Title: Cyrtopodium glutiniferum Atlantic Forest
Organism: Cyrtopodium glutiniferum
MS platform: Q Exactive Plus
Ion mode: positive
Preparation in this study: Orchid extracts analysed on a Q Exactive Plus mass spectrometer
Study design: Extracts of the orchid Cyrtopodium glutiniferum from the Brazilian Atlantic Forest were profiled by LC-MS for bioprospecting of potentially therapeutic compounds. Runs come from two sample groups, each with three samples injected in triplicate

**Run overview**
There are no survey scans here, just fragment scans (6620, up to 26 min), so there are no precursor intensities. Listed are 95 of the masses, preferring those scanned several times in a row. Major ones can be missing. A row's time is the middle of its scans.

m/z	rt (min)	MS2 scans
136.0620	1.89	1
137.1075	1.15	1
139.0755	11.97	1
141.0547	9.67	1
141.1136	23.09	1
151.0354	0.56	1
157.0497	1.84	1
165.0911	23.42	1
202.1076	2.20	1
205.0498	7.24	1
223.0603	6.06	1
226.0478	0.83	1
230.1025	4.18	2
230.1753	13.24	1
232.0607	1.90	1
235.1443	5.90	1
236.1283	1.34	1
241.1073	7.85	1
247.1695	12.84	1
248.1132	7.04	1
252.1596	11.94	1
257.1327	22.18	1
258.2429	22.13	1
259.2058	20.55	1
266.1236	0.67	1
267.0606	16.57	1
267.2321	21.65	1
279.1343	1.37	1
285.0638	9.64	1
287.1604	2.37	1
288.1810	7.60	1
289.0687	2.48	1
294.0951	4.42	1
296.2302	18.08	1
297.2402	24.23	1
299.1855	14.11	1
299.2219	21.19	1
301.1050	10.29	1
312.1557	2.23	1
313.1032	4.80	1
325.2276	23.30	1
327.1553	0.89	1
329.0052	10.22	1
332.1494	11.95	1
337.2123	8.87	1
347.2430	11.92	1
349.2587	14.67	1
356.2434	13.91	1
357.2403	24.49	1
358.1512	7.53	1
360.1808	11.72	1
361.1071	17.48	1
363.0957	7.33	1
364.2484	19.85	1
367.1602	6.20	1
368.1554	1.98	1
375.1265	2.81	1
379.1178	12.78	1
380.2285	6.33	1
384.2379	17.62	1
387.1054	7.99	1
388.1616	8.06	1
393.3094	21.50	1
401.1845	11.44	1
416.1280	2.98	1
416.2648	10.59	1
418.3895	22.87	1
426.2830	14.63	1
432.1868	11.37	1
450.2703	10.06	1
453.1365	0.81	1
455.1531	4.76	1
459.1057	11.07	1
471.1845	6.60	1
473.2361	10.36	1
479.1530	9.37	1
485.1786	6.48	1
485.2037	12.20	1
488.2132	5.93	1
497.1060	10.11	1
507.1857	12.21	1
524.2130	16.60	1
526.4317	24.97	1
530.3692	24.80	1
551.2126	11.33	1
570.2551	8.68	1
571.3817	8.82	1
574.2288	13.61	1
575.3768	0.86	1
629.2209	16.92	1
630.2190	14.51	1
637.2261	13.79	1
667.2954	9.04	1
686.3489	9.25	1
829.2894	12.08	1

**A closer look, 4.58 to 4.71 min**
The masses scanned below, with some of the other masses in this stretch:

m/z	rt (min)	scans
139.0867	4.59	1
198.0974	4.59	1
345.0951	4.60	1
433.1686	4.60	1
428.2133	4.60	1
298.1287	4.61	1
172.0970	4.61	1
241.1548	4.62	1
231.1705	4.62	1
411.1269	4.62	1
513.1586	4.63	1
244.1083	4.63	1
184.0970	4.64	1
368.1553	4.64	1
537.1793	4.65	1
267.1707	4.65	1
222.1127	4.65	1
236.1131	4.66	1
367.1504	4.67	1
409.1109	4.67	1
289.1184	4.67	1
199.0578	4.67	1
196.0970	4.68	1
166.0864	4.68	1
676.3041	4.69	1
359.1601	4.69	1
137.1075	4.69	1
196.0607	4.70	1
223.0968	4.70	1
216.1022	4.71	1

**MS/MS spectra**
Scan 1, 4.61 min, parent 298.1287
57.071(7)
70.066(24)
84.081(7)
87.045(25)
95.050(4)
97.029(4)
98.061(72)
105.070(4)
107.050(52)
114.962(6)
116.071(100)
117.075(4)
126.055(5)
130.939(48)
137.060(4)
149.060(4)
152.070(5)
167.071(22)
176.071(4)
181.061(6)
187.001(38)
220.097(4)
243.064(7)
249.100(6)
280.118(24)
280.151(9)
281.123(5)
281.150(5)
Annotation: Losses from the precursor: H2O to 280.118. Tentative formulas, best first: C14H20NO6+ 0.94. If right, neutral C14H19NO6, [M+H]+. Under C14H20NO6+: peaks explained: 167.071 C9H11O3+, 126.055 C6H8NO2+, 116.071 C5H10NO2+, 107.050 C7H7O+, 98.061 C5H8NO+, 95.050 C6H7O+, 87.045 C4H7O2+, 84.081 C5H10N+, 70.066 C4H8N+, 57.071 C4H9+. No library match.

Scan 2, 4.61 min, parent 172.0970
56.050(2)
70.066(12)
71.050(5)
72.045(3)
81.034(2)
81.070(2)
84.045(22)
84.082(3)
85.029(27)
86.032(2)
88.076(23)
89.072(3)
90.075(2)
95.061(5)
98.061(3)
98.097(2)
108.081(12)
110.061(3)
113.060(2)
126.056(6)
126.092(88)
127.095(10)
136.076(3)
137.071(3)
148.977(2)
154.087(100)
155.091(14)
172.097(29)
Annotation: C8H14NO3+; most likely C8H13NO3 as [M+H]+. No structure assigned. Estimated probability 0.84.
Annotated peaks: 172.097 = C8H14NO3+ precursor; 154.087 = C8H12NO2+; 126.092 = C7H12NO+; 126.056 = C6H8NO2+; 108.081 = C7H10N+; 88.076 = C4H10NO+; 85.029 = C4H5O2+; 84.045 = C4H6NO+; 71.050 = C4H7O+; 70.066 = C4H8N+

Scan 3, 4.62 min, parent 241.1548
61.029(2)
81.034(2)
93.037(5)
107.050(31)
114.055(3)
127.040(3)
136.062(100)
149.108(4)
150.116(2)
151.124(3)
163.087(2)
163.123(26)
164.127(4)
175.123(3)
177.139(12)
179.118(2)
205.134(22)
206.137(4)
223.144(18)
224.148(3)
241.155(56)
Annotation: C12H21N2O3+; most likely C12H20N2O3 as [M+H]+. No structure assigned. Estimated probability 0.96.
Annotated peaks: 241.155 = C12H21N2O3+ precursor; 223.144 = C12H19N2O2+; 205.134 = C12H17N2O+; 177.139 = C11H17N2+; 163.123 = C10H15N2+; 149.108 = C9H13N2+; 107.050 = C7H7O+

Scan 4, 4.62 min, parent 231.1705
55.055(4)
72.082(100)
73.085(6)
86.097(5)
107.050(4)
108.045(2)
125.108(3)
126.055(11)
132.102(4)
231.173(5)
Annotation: Composition C11H23N2O3+; not identified further. Estimated probability 1.00. Class: Carboxylic acids and derivatives.
Annotated peaks: 231.173 = C11H23N2O3+ precursor; 126.055 = C6H8NO2+; 86.097 = C5H12N+; 72.082 = C4H10N+

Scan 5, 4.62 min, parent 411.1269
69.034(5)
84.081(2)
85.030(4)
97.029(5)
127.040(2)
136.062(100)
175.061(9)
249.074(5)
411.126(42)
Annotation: Best ion formula, uncertain: C17H24NaO10+. Another ion of the same compound would help confirm this. Much of the strong signal is not assigned to this ion.

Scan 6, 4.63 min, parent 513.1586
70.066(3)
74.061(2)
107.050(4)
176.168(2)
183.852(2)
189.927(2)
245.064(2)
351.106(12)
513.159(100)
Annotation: Losses from the precursor: C6H10O5 to 351.106. Fragments with one fitting formula: 107.050 C7H7O+, 70.066 C4H8N+. Often a marker: 70.066 (proline immonium); isomers are possible. Formula: undetermined. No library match.

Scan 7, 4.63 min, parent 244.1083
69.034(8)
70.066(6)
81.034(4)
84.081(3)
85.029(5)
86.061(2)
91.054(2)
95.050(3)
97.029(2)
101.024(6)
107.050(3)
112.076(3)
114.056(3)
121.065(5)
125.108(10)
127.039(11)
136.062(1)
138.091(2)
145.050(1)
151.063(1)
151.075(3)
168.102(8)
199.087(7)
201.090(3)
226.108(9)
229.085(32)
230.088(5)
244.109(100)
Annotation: Best ion formula, uncertain: C13H14N3O2+. Estimated probability 0.84.
Annotated peaks: 244.109 = C13H14N3O2+ precursor; 229.085 = C12H11N3O2+•; 199.087 = C12H11N2O+; 151.075 = C9H11O2+; 121.065 = C8H9O+; 114.056 = C5H8NO2+; 112.076 = C6H10NO+; 107.050 = C7H7O+; 97.029 = C5H5O2+; 95.050 = C6H7O+; 91.054 = C7H7+; 86.061 = C4H8NO+; 85.029 = C4H5O2+; 84.081 = C5H10N+; 81.034 = C5H5O+; 70.066 = C4H8N+; 69.034 = C4H5O+

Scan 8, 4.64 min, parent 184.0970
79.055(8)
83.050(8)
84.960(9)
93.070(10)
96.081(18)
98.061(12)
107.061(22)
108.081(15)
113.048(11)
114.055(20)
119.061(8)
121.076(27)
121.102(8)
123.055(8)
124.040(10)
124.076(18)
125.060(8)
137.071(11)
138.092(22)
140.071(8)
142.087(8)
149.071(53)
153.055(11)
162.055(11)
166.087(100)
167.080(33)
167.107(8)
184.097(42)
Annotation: Composition C9H14NO3+; not identified further. Another ion of the same compound would help confirm this. Estimated probability 0.95.
Annotated peaks: 184.097 = C9H14NO3+ precursor; 166.087 = C9H12NO2+; 153.055 = C8H9O3+; 142.087 = C7H12NO2+; 140.071 = C7H10NO2+; 138.092 = C8H12NO+; 125.060 = C7H9O2+; 124.076 = C7H10NO+; 124.040 = C6H6NO2+; 114.055 = C5H8NO2+; 108.081 = C7H10N+; 98.061 = C5H8NO+; 96.081 = C6H10N+; 93.070 = C7H9+; 83.050 = C5H7O+; 79.055 = C6H7+

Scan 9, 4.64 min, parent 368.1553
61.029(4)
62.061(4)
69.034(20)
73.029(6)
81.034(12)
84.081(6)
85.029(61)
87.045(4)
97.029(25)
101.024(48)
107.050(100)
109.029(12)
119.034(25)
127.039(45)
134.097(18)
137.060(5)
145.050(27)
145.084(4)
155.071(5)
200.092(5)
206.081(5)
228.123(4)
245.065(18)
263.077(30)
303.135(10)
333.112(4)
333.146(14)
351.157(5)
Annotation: C14H26NO10+; most likely C14H22O10 as [M+NH4]+. No structure assigned. Estimated probability 0.93.
Annotated peaks: 263.077 = C10H15O8+; 206.081 = C11H12NO3+; 200.092 = C9H14NO4+; 155.071 = C8H11O3+; 145.050 = C6H9O4+; 137.060 = C8H9O2+; 127.039 = C6H7O3+; 119.034 = C4H7O4+; 109.029 = C6H5O2+; 107.050 = C7H7O+; 101.024 = C4H5O3+; 97.029 = C5H5O2+; 85.029 = C4H5O2+; 81.034 = C5H5O+; 73.029 = C3H5O2+; 69.034 = C4H5O+

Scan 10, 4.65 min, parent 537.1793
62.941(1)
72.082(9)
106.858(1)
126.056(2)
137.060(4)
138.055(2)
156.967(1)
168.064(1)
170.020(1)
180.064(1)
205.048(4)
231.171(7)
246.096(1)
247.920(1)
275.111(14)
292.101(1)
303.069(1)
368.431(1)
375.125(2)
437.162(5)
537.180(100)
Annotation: Best ion formula, uncertain: C20H34NaO15+. Another ion of the same compound would help confirm this.

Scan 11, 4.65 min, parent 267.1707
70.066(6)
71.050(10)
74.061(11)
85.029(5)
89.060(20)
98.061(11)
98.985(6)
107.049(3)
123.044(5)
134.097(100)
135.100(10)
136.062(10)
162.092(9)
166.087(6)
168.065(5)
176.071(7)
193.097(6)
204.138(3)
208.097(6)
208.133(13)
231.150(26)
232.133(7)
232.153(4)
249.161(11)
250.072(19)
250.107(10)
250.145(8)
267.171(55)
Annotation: C14H23N2O3+; most likely C14H22N2O3 as [M+H]+. No structure assigned. Estimated probability 0.83.
Annotated peaks: 267.171 = C14H23N2O3+ precursor; 250.145 = C14H20NO3+; 249.161 = C14H21N2O2+; 232.133 = C14H18NO2+; 231.150 = C14H19N2O+; 208.133 = C12H18NO2+; 208.097 = C11H14NO3+; 168.065 = C8H10NO3+; 166.087 = C9H12NO2+; 162.092 = C10H12NO+; 134.097 = C9H12N+; 123.044 = C7H7O2+; 98.061 = C5H8NO+; 85.029 = C4H5O2+; 74.061 = C3H8NO+; 71.050 = C4H7O+; 70.066 = C4H8N+

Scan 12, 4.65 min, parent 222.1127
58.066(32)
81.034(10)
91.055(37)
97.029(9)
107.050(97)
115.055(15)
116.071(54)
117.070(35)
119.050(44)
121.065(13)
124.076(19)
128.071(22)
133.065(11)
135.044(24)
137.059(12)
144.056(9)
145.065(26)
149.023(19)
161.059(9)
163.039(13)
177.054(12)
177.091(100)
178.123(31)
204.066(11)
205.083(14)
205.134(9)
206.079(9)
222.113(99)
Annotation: C12H16NO3+; most likely C12H15NO3 as [M+H]+. No structure assigned. Estimated probability 0.84.
Annotated peaks: 222.113 = C12H16NO3+ precursor; 178.123 = C11H16NO+; 177.091 = C11H13O2+; 163.039 = C9H7O3+; 149.023 = C8H5O3+; 145.065 = C10H9O+; 135.044 = C8H7O2+; 133.065 = C9H9O+; 128.071 = C6H10NO2+; 124.076 = C7H10NO+; 121.065 = C8H9O+; 119.050 = C8H7O+; 117.070 = C9H9+; 116.071 = C5H10NO2+; 115.055 = C9H7+; 107.050 = C7H7O+; 97.029 = C5H5O2+; 91.055 = C7H7+; 81.034 = C5H5O+; 58.066 = C3H8N+

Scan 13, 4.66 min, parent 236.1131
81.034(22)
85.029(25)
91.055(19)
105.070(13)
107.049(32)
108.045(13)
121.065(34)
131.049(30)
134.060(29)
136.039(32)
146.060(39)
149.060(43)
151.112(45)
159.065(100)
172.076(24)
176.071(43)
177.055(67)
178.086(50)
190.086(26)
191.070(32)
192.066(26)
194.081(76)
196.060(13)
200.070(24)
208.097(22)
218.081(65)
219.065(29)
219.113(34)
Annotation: Best ion formula, uncertain: C9H18NO6+.

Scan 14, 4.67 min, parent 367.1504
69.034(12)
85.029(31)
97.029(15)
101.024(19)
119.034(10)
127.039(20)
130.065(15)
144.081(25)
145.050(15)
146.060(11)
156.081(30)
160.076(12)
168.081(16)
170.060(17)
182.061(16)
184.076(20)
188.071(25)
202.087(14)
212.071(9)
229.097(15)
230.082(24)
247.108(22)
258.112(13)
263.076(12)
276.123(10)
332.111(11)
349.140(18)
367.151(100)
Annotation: Possibly a dimer of the ion at 184.076. Losses from the precursor: H2O to 349.140. Tentative formulas, best first: C17H23N2O7+ 0.93. If right, neutral C17H22N2O7, [M+H]+. Under C17H23N2O7+: fragment formulas: 349.140 C17H21N2O6+, 230.082 C13H12NO3+, 229.097 C13H13N2O2+, 202.087 C12H12NO2+, 188.071 C11H10NO2+, 184.076 C12H10NO+, 182.061 C12H8NO+, 170.060 C11H8NO+, 168.081 C12H10N+, 160.076 C10H10NO+, 156.081 C11H10N+, 146.060 C9H8NO+, 145.050 C6H9O4+, 144.081 C10H10N+, 130.065 C9H8N+, 127.039 C6H7O3+, 119.034 C4H7O4+, 101.024 C4H5O3+, 97.029 C5H5O2+, 85.029 C4H5O2+, 69.034 C4H5O+. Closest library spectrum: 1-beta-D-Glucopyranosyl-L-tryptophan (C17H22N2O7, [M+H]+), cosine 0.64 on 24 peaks; too weak to name it.

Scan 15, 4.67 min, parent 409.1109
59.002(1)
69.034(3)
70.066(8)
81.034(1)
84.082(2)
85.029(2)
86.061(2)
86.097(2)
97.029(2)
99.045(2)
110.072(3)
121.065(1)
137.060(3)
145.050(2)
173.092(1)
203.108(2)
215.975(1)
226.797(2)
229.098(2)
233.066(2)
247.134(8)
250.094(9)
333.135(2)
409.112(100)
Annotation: Fragments with one fitting formula: 145.050 C6H9O4+, 137.060 C8H9O2+, 110.072 C5H8N3+, 99.045 C5H7O2+, 97.029 C5H5O2+, 86.097 C5H12N+, 85.029 C4H5O2+, 81.034 C5H5O+, 70.066 C4H8N+, 69.034 C4H5O+. Often a marker: 110.072 (histidine immonium), 86.097 (leucine or isoleucine immonium), 70.066 (proline immonium); isomers are possible. Formula: undetermined. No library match.

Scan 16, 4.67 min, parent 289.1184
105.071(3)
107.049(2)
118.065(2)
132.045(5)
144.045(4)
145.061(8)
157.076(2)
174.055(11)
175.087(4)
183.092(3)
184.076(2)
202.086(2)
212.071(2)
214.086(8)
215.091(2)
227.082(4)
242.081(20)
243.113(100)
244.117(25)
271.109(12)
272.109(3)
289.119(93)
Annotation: C15H17N2O4+; most likely C15H16N2O4 as [M+H]+. No structure assigned. Estimated probability 0.94.
Structure candidates for C15H16N2O4 [M+H]+, most likely first: C=C1C2=C(C(=O)C(C)=C(OC)C2=O)N2CC3C(N3C)C12O (0.06); O=C1CNC2(O)C3Cc4ccc(O)c5c4C2(CCN3)C1O5 (0.04); other (0.90)
Annotated peaks: 289.119 = C15H17N2O4+ precursor; 271.109 = C15H15N2O3+; 243.113 = C14H15N2O2+; 242.081 = C14H12NO3+; 214.086 = C13H12NO2+; 174.055 = C10H8NO2+; 145.061 = C5H9N2O3+; 132.045 = C8H6NO+

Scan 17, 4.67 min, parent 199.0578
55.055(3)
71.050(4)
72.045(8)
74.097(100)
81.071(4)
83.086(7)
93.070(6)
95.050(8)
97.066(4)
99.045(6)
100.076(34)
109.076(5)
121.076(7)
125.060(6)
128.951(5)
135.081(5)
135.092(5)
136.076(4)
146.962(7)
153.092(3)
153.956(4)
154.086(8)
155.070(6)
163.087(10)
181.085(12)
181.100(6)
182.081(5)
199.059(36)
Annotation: Fragments with one fitting formula: 99.045 C5H7O2+. Formula: undetermined. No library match.

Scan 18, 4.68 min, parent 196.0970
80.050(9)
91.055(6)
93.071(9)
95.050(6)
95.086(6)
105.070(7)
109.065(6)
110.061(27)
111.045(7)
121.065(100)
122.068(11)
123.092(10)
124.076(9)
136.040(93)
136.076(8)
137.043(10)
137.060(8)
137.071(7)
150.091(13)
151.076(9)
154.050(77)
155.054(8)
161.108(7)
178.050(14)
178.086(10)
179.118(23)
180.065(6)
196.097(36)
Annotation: C10H14NO3+; most likely C10H13NO3 as [M+H]+. No structure assigned. Estimated probability 0.84.
Annotated peaks: 196.097 = C10H14NO3+ precursor; 180.065 = C9H10NO3+; 178.086 = C10H12NO2+; 154.050 = C7H8NO3+; 151.076 = C9H11O2+; 150.091 = C9H12NO+; 137.060 = C8H9O2+; 136.076 = C8H10NO+; 136.040 = C7H6NO2+; 124.076 = C7H10NO+; 121.065 = C8H9O+; 111.045 = C6H7O2+; 110.061 = C6H8NO+; 109.065 = C7H9O+; 105.070 = C8H9+; 95.086 = C7H11+; 95.050 = C6H7O+; 93.071 = C7H9+; 91.055 = C7H7+; 80.050 = C5H6N+

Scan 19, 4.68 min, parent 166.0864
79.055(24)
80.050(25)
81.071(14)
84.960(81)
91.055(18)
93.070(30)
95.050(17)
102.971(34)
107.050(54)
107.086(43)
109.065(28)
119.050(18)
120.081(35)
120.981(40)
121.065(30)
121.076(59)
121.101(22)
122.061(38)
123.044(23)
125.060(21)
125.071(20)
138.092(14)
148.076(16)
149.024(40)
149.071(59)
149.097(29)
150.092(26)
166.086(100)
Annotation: Composition C9H12NO2+; not identified further. Estimated probability 0.97.
Structure candidates, most likely first: Corbadrine, CC(N)C(O)c1ccc(O)c(O)c1 as [M+H-H2O]+ (0.24); 3-methyl-5,6,7,8-tetrahydrofuro[3,2-c]azepin-4-one, Cc1coc2c1C(=O)NCCC2 as [M+H]+ (0.08); other (0.68)
Annotated peaks: 166.086 = C9H12NO2+ precursor; 148.076 = C9H10NO+; 138.092 = C8H12NO+; 125.060 = C7H9O2+; 123.044 = C7H7O2+; 122.061 = C7H8NO+; 121.065 = C8H9O+; 120.081 = C8H10N+; 119.050 = C8H7O+; 109.065 = C7H9O+; 107.086 = C8H11+; 107.050 = C7H7O+; 95.050 = C6H7O+; 93.070 = C7H9+; 91.055 = C7H7+; 81.071 = C6H9+; 80.050 = C5H6N+; 79.055 = C6H7+

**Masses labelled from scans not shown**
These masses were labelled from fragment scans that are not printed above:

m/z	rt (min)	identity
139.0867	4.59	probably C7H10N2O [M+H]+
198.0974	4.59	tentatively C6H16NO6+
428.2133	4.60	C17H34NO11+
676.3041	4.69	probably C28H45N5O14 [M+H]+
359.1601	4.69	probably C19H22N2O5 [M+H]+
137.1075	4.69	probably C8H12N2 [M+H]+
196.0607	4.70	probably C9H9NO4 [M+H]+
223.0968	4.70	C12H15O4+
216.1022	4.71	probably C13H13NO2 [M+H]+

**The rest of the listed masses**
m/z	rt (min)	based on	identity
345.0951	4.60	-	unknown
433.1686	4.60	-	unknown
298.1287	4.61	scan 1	unknown
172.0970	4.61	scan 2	probably C8H13NO3 [M+H]+
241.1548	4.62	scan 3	probably C12H20N2O3 [M+H]+
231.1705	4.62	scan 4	C11H23N2O3+
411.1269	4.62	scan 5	tentatively C17H24NaO10+ (the spectrum may be mixed)
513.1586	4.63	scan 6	unknown
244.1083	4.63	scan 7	tentatively C13H14N3O2+
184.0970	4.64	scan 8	probably C9H14NO3+
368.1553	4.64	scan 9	probably C14H22O10 [M+NH4]+
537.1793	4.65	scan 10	tentatively C20H34NaO15+
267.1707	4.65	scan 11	probably C14H22N2O3 [M+H]+
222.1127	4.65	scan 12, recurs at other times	probably C12H15NO3 [M+H]+ (perhaps background, or a peak's tail)
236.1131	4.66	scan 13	tentatively C9H18NO6+
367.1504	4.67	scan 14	unknown
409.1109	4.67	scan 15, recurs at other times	unknown (perhaps background, or a peak's tail)
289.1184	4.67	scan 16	probably C15H16N2O4 [M+H]+
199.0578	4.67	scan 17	unknown
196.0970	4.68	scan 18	probably C10H13NO3 [M+H]+
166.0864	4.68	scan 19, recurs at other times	C9H12NO2+ (perhaps background, or a peak's tail)